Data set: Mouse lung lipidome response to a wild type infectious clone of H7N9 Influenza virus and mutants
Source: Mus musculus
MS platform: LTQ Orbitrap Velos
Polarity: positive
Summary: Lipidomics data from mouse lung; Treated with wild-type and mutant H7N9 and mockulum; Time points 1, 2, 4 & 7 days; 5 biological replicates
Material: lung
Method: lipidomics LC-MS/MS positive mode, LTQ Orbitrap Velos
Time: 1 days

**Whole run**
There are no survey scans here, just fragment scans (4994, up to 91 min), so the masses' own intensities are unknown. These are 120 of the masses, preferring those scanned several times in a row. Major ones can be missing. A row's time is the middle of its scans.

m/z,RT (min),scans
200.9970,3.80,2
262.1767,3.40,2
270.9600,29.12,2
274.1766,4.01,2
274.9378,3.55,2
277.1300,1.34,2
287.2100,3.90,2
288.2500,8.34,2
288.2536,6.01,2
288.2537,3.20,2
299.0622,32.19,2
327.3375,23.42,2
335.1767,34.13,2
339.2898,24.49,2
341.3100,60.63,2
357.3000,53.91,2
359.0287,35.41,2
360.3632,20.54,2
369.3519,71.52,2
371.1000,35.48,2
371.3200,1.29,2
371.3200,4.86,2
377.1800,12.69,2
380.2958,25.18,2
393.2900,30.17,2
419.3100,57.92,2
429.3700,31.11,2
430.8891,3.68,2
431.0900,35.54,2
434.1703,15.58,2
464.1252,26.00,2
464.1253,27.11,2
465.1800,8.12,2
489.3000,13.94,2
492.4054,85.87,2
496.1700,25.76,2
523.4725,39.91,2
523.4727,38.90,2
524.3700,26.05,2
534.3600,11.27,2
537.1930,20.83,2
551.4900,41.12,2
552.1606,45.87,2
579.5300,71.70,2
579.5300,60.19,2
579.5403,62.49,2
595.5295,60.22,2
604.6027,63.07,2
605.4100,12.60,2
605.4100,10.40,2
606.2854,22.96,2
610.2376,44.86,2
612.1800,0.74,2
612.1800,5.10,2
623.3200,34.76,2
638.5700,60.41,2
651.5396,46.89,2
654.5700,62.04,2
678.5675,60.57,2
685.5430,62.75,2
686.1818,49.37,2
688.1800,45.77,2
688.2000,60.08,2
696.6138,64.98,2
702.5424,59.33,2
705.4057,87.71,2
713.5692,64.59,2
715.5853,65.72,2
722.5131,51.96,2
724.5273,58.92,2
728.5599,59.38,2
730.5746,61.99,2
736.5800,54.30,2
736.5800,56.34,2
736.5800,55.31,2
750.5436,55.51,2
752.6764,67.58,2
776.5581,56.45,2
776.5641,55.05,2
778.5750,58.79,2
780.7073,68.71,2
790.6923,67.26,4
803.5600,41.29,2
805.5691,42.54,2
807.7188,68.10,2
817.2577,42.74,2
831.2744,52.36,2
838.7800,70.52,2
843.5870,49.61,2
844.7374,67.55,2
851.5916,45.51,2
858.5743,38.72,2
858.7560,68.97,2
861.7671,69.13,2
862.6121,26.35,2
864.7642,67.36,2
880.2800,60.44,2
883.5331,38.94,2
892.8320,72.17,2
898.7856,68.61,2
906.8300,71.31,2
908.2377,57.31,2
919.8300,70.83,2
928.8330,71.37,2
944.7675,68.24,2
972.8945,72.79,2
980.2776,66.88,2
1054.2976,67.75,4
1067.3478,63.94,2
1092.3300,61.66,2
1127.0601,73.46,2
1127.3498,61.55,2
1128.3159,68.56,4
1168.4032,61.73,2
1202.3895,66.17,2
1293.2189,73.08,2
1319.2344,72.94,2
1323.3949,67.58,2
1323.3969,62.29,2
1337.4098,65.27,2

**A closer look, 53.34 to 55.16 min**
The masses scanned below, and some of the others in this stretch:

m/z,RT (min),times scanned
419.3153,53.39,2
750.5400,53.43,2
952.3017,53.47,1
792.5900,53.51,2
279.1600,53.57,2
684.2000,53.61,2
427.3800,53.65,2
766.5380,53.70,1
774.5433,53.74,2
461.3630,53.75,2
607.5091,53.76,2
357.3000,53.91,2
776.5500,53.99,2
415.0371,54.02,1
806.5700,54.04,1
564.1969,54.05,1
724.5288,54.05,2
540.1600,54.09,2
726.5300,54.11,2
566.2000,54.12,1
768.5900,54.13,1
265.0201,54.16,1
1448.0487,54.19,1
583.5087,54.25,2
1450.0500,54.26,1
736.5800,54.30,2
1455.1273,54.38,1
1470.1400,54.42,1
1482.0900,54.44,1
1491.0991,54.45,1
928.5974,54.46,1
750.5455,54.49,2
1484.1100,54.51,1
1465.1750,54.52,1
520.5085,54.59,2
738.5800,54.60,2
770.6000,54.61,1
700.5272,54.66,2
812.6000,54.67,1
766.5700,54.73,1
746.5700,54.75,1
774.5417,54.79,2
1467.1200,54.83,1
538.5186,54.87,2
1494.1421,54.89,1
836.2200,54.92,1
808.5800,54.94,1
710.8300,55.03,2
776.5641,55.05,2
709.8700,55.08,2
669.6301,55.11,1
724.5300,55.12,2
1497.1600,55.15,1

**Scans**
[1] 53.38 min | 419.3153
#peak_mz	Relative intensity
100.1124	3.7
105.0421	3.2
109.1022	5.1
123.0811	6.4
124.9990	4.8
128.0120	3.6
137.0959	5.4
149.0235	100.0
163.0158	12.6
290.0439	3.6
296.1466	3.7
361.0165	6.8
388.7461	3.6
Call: Ion C26H43O4+, likely [M+H]+ of C26H42O4; structure open. (p = 0.81). Likely class: Benzene and substituted derivatives.
Possible structures for C26H42O4 [M+H]+ (probability): Diisononyl phthalate, CC(C)CCCCCCOC(=O)c1ccccc1C(=O)OCCCCCCC(C)C 0.09 | Octyl decyl phthalate, CCCCCCCCCCOC(=O)c1ccccc1C(=O)OCCCCCCCC 0.06 | 2-O-(5-methylhexyl) 1-O-undecyl benzene-1,2-dicarboxylate, CCCCCCCCCCCOC(=O)c1ccccc1C(=O)OCCCCC(C)C 0.04 | 1-O-dodecyl 2-O-(4-methylpentyl) benzene-1,2-dicarboxylate, CCCCCCCCCCCCOC(=O)c1ccccc1C(=O)OCCCC(C)C 0.04 | Dinonyl phthalate, CCCCCCCCCOC(=O)c1ccccc1C(=O)OCCCCCCCCC 0.04 | not listed 0.73
Peak formulas, by exact mass: m/z 109.1022 C8H13+ | m/z 123.0811 C8H11O+ | m/z 137.0959 C9H13O+ | m/z 149.0235 C8H5O3+

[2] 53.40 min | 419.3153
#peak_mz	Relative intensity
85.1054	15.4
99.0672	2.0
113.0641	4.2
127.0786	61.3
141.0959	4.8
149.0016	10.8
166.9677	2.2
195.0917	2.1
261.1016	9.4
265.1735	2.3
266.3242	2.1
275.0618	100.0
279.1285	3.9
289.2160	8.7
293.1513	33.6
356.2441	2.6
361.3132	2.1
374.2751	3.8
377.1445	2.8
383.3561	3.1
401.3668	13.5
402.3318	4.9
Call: Tentative composition C26H43O4+. A better scan would help confirm this. Some main peaks are unassigned, so the spectrum may be mixed.

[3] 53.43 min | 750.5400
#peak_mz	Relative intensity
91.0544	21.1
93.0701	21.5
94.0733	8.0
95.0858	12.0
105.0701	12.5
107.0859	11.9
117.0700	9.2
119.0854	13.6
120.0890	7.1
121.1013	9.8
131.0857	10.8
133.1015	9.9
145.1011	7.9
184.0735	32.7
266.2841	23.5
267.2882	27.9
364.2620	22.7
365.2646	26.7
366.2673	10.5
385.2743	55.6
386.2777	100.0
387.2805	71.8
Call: Tentative composition C43H77NO7P+. A better scan would help confirm this. (p = 0.67).
Peak formulas, by exact mass: m/z 91.0544 C7H7+ | m/z 93.0701 C7H9+ | m/z 95.0858 C7H11+ | m/z 105.0701 C8H9+ | m/z 107.0859 C8H11+ | m/z 117.0700 C9H9+ | m/z 119.0854 C9H11+ | m/z 121.1013 C9H13+ | m/z 131.0857 C10H11+ | m/z 133.1015 C10H13+ | m/z 145.1011 C11H13+ | m/z 184.0735 C5H15NO4P+ | m/z 266.2841 C18H36N+ | m/z 364.2620 C18H39NO4P+ | m/z 385.2743 C25H37O3+

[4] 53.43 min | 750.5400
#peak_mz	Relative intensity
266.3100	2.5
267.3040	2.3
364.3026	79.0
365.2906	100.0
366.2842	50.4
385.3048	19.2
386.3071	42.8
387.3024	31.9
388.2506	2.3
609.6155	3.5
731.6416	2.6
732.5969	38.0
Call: Tentative composition C43H77NO7P+. A better scan would help confirm this.

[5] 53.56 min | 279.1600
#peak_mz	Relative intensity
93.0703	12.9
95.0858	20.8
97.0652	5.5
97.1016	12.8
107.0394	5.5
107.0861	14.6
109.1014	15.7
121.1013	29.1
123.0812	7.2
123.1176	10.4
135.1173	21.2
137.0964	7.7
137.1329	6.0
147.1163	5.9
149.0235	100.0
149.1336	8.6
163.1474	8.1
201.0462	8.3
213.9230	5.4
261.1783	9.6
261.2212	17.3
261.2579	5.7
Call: Ion C16H23O4+, likely [M+H]+ of C16H22O4; structure open. (p = 0.88). Likely class: Benzene and substituted derivatives.
Peak formulas, by exact mass: m/z 93.0703 C7H9+ | m/z 95.0858 C7H11+ | m/z 97.0652 C6H9O+ | m/z 97.1016 C7H13+ | m/z 107.0861 C8H11+ | m/z 109.1014 C8H13+ | m/z 121.1013 C9H13+ | m/z 123.0812 C8H11O+ | m/z 123.1176 C9H15+ | m/z 135.1173 C10H15+ | m/z 137.0964 C9H13O+ | m/z 137.1329 C10H17+ | m/z 147.1163 C11H15+ | m/z 149.0235 C8H5O3+ | m/z 149.1336 C11H17+

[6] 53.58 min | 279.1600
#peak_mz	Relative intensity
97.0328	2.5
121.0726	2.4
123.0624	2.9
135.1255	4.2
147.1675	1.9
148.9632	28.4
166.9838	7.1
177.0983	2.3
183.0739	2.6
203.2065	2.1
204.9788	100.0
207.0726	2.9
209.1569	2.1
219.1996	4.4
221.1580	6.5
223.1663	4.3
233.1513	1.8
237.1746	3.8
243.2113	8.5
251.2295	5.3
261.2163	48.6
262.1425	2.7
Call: Tentative composition C16H23O4+. A better scan would help confirm this. Some main peaks are unassigned, so the spectrum may be mixed.

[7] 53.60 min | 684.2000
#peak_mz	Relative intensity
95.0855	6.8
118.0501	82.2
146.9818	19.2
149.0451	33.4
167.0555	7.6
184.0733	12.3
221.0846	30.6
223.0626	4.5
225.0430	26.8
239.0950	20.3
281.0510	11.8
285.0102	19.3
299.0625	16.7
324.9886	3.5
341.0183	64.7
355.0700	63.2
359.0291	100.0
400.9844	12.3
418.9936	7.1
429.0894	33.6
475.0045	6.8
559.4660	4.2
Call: Small ions: 118.0501 C4H8NO3+, 95.0855 C7H11+. Formula: undetermined. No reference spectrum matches.

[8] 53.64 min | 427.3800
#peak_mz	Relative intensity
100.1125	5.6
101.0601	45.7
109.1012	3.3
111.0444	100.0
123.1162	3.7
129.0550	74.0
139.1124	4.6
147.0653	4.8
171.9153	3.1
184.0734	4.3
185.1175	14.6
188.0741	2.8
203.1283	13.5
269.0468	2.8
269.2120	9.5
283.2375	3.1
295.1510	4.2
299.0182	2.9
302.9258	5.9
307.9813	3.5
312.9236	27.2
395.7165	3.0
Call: Ion C26H51O4+, likely [M+H]+ of C26H50O4; structure open. (p = 0.96). Likely class: Fatty Acyls.
Possible structures for C26H50O4 [M+H]+ (probability): bis(8-methylnonyl) hexanedioate, CC(C)CCCCCCCOC(=O)CCCCC(=O)OCCCCCCCC(C)C 0.21 | didecyl hexanedioate, CCCCCCCCCCOC(=O)CCCCC(=O)OCCCCCCCCCC 0.08 | bis(5-methyl-2-propan-2-ylhexyl) hexanedioate, CC(C)CCC(COC(=O)CCCCC(=O)OCC(CCC(C)C)C(C)C)C(C)C 0.03 | not listed 0.68
Peak formulas, by exact mass: m/z 101.0601 C5H9O2+ | m/z 111.0444 C6H7O2+ | m/z 129.0550 C6H9O3+ | m/z 139.1124 C9H15O+ | m/z 147.0653 C6H11O4+ | m/z 185.1175 C10H17O3+ | m/z 203.1283 C10H19O4+ | m/z 269.2120 C16H29O3+

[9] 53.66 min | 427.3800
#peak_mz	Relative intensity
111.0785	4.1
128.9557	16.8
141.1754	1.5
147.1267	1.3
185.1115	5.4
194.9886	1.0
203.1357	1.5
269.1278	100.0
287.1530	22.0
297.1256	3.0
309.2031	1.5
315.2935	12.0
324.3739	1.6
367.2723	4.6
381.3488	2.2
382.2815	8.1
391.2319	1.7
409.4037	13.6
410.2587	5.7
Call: Ion formula C26H51O4+; adduct and structure open. A better scan would help confirm this. Some main peaks are unassigned, so the spectrum may be mixed.

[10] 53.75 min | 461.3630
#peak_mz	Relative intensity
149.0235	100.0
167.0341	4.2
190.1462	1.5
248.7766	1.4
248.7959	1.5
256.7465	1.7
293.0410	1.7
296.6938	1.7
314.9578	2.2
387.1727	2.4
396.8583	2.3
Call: Ion C29H49O4+, likely [M+H]+ of C29H48O4; structure open. (p = 0.90).
Possible structures for C29H48O4 [M+H]+ (probability): 1-O-decyl 2-O-undecyl benzene-1,2-dicarboxylate, CCCCCCCCCCCOC(=O)c1ccccc1C(=O)OCCCCCCCCCC 0.16 | 2-henicosoxycarbonylbenzoic acid, CCCCCCCCCCCCCCCCCCCCCOC(=O)c1ccccc1C(=O)O 0.10 | 2-O-heptan-2-yl 1-O-tetradecyl benzene-1,2-dicarboxylate, CCCCCCCCCCCCCCOC(=O)c1ccccc1C(=O)OC(C)CCCCC 0.03 | not listed 0.71
Peak formulas, by exact mass: m/z 149.0235 C8H5O3+ | m/z 167.0341 C8H7O4+

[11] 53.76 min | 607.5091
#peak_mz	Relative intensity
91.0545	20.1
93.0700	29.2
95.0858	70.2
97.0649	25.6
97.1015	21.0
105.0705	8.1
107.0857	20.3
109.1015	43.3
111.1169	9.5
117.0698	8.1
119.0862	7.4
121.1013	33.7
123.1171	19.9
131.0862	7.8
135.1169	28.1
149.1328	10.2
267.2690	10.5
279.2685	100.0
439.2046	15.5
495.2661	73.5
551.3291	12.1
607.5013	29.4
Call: Tentative composition C41H67O3+.
Peak formulas, by exact mass: m/z 91.0545 C7H7+ | m/z 93.0700 C7H9+ | m/z 95.0858 C7H11+ | m/z 97.0649 C6H9O+ | m/z 97.1015 C7H13+ | m/z 105.0705 C8H9+ | m/z 107.0857 C8H11+ | m/z 109.1015 C8H13+ | m/z 111.1169 C8H15+ | m/z 117.0698 C9H9+ | m/z 119.0862 C9H11+ | m/z 121.1013 C9H13+ | m/z 123.1171 C9H15+ | m/z 131.0862 C10H11+ | m/z 135.1169 C10H15+ | m/z 149.1328 C11H17+ | m/z 267.2690 C18H35O+ | m/z 279.2685 C19H35O+

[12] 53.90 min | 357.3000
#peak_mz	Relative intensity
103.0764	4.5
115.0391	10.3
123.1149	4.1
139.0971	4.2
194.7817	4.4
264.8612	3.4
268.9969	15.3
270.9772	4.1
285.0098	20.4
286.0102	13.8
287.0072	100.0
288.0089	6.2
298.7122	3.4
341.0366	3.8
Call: Ion C21H41O4+, likely [M+H]+ of C21H40O4; structure open. Some main peaks are unassigned, so the spectrum may be mixed.

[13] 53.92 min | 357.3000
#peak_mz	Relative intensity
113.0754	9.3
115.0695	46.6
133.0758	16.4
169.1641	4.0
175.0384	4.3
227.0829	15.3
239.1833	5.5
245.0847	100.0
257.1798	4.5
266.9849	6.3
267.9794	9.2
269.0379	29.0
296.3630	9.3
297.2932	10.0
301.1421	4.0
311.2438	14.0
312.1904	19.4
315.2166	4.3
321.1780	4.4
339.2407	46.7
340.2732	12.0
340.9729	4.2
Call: Tentative composition C21H41O4+. A better scan would help confirm this. Some main peaks are unassigned, so the spectrum may be mixed.

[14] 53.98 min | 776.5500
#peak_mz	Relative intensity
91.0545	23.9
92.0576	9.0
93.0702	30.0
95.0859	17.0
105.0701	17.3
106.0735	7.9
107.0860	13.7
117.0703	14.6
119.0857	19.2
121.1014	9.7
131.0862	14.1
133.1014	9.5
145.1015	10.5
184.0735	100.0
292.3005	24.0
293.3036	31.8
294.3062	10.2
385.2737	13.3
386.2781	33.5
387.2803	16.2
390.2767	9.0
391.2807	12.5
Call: Small ions: 145.1015 C11H13+, 133.1014 C10H13+, 131.0862 C10H11+, 121.1014 C9H13+, 119.0857 C9H11+, 117.0703 C9H9+, 107.0860 C8H11+, 105.0701 C8H9+, 95.0859 C7H11+, 93.0702 C7H9+, 91.0545 C7H7+. Formula: undetermined. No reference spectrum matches.

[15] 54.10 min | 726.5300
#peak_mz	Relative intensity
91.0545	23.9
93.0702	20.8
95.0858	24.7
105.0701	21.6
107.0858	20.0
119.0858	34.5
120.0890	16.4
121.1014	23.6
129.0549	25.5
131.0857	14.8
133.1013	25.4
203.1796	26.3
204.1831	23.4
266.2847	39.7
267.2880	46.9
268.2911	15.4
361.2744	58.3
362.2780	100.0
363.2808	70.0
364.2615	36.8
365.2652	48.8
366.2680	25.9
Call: Small ions: 133.1013 C10H13+, 131.0857 C10H11+, 129.0549 C6H9O3+, 121.1014 C9H13+, 119.0858 C9H11+, 107.0858 C8H11+, 105.0701 C8H9+, 95.0858 C7H11+, 93.0702 C7H9+, 91.0545 C7H7+. Formula: undetermined. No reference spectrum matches.

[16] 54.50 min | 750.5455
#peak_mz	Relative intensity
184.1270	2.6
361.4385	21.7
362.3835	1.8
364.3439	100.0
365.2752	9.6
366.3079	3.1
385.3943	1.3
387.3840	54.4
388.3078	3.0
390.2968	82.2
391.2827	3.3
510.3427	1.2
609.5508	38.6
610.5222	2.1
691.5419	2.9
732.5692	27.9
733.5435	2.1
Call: Tentative composition C43H77NO7P+. A better scan would help confirm this.

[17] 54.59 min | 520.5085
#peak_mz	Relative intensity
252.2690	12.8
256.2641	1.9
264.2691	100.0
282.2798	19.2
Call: Ion C34H66NO2+, likely [M+H-H2O]+ of C34H67NO3; structure open. (p = 0.99).
Peak formulas, by exact mass: m/z 252.2690 C17H34N+ | m/z 264.2691 C18H34N+ | m/z 282.2798 C18H36NO+

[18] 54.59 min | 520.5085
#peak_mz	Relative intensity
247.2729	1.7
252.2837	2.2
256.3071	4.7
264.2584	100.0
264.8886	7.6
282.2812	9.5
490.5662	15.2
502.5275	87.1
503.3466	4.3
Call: Ion formula C34H66NO2+; adduct and structure open. A better scan would help confirm this. Some main peaks are unassigned, so the spectrum may be mixed.

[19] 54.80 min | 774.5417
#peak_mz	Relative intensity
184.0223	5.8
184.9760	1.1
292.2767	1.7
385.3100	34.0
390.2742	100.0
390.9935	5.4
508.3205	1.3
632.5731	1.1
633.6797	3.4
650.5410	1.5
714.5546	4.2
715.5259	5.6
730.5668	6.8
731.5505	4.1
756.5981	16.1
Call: Tentative composition C45H77NO7P+. A better scan would help confirm this.

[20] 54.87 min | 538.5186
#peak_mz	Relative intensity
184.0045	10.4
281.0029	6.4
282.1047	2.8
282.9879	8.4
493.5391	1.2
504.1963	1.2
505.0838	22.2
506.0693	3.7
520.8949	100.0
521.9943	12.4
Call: Tentative composition C34H68NO3+. A better scan would help confirm this. Some main peaks are unassigned, so the spectrum may be mixed.

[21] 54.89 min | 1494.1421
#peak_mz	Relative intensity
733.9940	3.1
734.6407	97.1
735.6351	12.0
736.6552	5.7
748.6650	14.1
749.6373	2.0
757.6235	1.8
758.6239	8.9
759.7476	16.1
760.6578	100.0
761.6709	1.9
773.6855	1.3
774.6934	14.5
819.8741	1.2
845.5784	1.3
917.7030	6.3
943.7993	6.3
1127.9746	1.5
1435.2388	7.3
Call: Tentative composition C80H164N2NaO16P2+. This ion alone may not settle the call. Some main peaks are unassigned, so the spectrum may be mixed.

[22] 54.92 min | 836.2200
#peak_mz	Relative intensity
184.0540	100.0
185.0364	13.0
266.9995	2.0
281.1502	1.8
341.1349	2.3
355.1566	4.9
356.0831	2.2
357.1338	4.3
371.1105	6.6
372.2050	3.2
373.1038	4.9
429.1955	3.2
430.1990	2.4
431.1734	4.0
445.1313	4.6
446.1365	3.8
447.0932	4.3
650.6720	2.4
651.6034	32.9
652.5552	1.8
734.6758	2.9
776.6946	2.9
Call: Likely siloxane background ion. A better scan would help confirm this. (p = 0.93)

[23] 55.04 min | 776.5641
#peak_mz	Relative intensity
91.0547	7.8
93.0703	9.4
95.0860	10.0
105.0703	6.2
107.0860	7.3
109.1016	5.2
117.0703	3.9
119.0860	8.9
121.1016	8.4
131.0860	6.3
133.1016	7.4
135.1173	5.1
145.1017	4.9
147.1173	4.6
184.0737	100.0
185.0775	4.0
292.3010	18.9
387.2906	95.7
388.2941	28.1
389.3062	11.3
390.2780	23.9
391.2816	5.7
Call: Small ions: 135.1173 C10H15+, 133.1016 C10H13+, 131.0860 C10H11+, 121.1016 C9H13+, 119.0860 C9H11+, 109.1016 C8H13+, 107.0860 C8H11+, 105.0703 C8H9+, 95.0860 C7H11+, 93.0703 C7H9+, 91.0547 C7H7+. Formula: undetermined. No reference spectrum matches.

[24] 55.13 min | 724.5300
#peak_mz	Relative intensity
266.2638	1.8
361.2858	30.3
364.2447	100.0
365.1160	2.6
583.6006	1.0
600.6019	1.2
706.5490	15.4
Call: Tentative composition C41H75NO7P+. A better scan would help confirm this.

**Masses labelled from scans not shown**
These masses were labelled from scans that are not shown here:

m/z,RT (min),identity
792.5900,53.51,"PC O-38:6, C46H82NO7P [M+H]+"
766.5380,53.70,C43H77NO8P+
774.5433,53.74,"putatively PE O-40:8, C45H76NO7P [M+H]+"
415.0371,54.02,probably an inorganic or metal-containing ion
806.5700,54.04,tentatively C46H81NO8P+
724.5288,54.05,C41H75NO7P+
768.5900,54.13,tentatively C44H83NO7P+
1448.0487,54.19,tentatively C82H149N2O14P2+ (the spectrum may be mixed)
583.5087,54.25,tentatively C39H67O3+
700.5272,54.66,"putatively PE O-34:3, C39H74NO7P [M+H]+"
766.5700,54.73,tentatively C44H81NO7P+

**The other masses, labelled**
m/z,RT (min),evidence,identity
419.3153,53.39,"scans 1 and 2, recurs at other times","probably C26H42O4 [M+H]+ (perhaps background, or a peak's tail)"
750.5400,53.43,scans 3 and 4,tentatively C43H77NO7P+
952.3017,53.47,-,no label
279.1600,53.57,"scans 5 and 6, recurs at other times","probably C16H22O4 [M+H]+ (perhaps background, or a peak's tail)"
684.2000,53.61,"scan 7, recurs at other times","no label (perhaps background, or a peak's tail)"
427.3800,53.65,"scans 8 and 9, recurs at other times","probably C26H50O4 [M+H]+ (perhaps background, or a peak's tail)"
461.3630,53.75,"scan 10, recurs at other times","probably C29H48O4 [M+H]+ (perhaps background, or a peak's tail)"
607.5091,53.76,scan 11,tentatively C41H67O3+
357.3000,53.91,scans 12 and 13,probably C21H40O4 [M+H]+ (the spectrum may be mixed)
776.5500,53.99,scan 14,no label
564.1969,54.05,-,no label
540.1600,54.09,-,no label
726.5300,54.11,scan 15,no label
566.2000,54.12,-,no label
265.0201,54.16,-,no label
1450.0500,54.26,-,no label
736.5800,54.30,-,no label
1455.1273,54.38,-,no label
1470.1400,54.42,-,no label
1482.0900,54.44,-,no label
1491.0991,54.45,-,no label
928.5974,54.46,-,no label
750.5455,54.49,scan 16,tentatively C43H77NO7P+
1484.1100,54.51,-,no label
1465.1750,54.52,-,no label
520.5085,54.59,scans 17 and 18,probably C34H67NO3 [M+H-H2O]+
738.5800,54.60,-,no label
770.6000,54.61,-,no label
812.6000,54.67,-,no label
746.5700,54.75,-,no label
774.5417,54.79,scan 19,tentatively C45H77NO7P+
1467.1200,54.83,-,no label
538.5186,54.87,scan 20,tentatively C34H68NO3+ (the spectrum may be mixed)
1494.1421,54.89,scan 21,tentatively C80H164N2NaO16P2+ (the spectrum may be mixed)
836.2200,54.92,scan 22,probably a siloxane background ion
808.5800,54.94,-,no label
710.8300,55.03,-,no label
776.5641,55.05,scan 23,no label
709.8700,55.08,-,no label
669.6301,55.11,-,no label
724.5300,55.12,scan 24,tentatively C41H75NO7P+
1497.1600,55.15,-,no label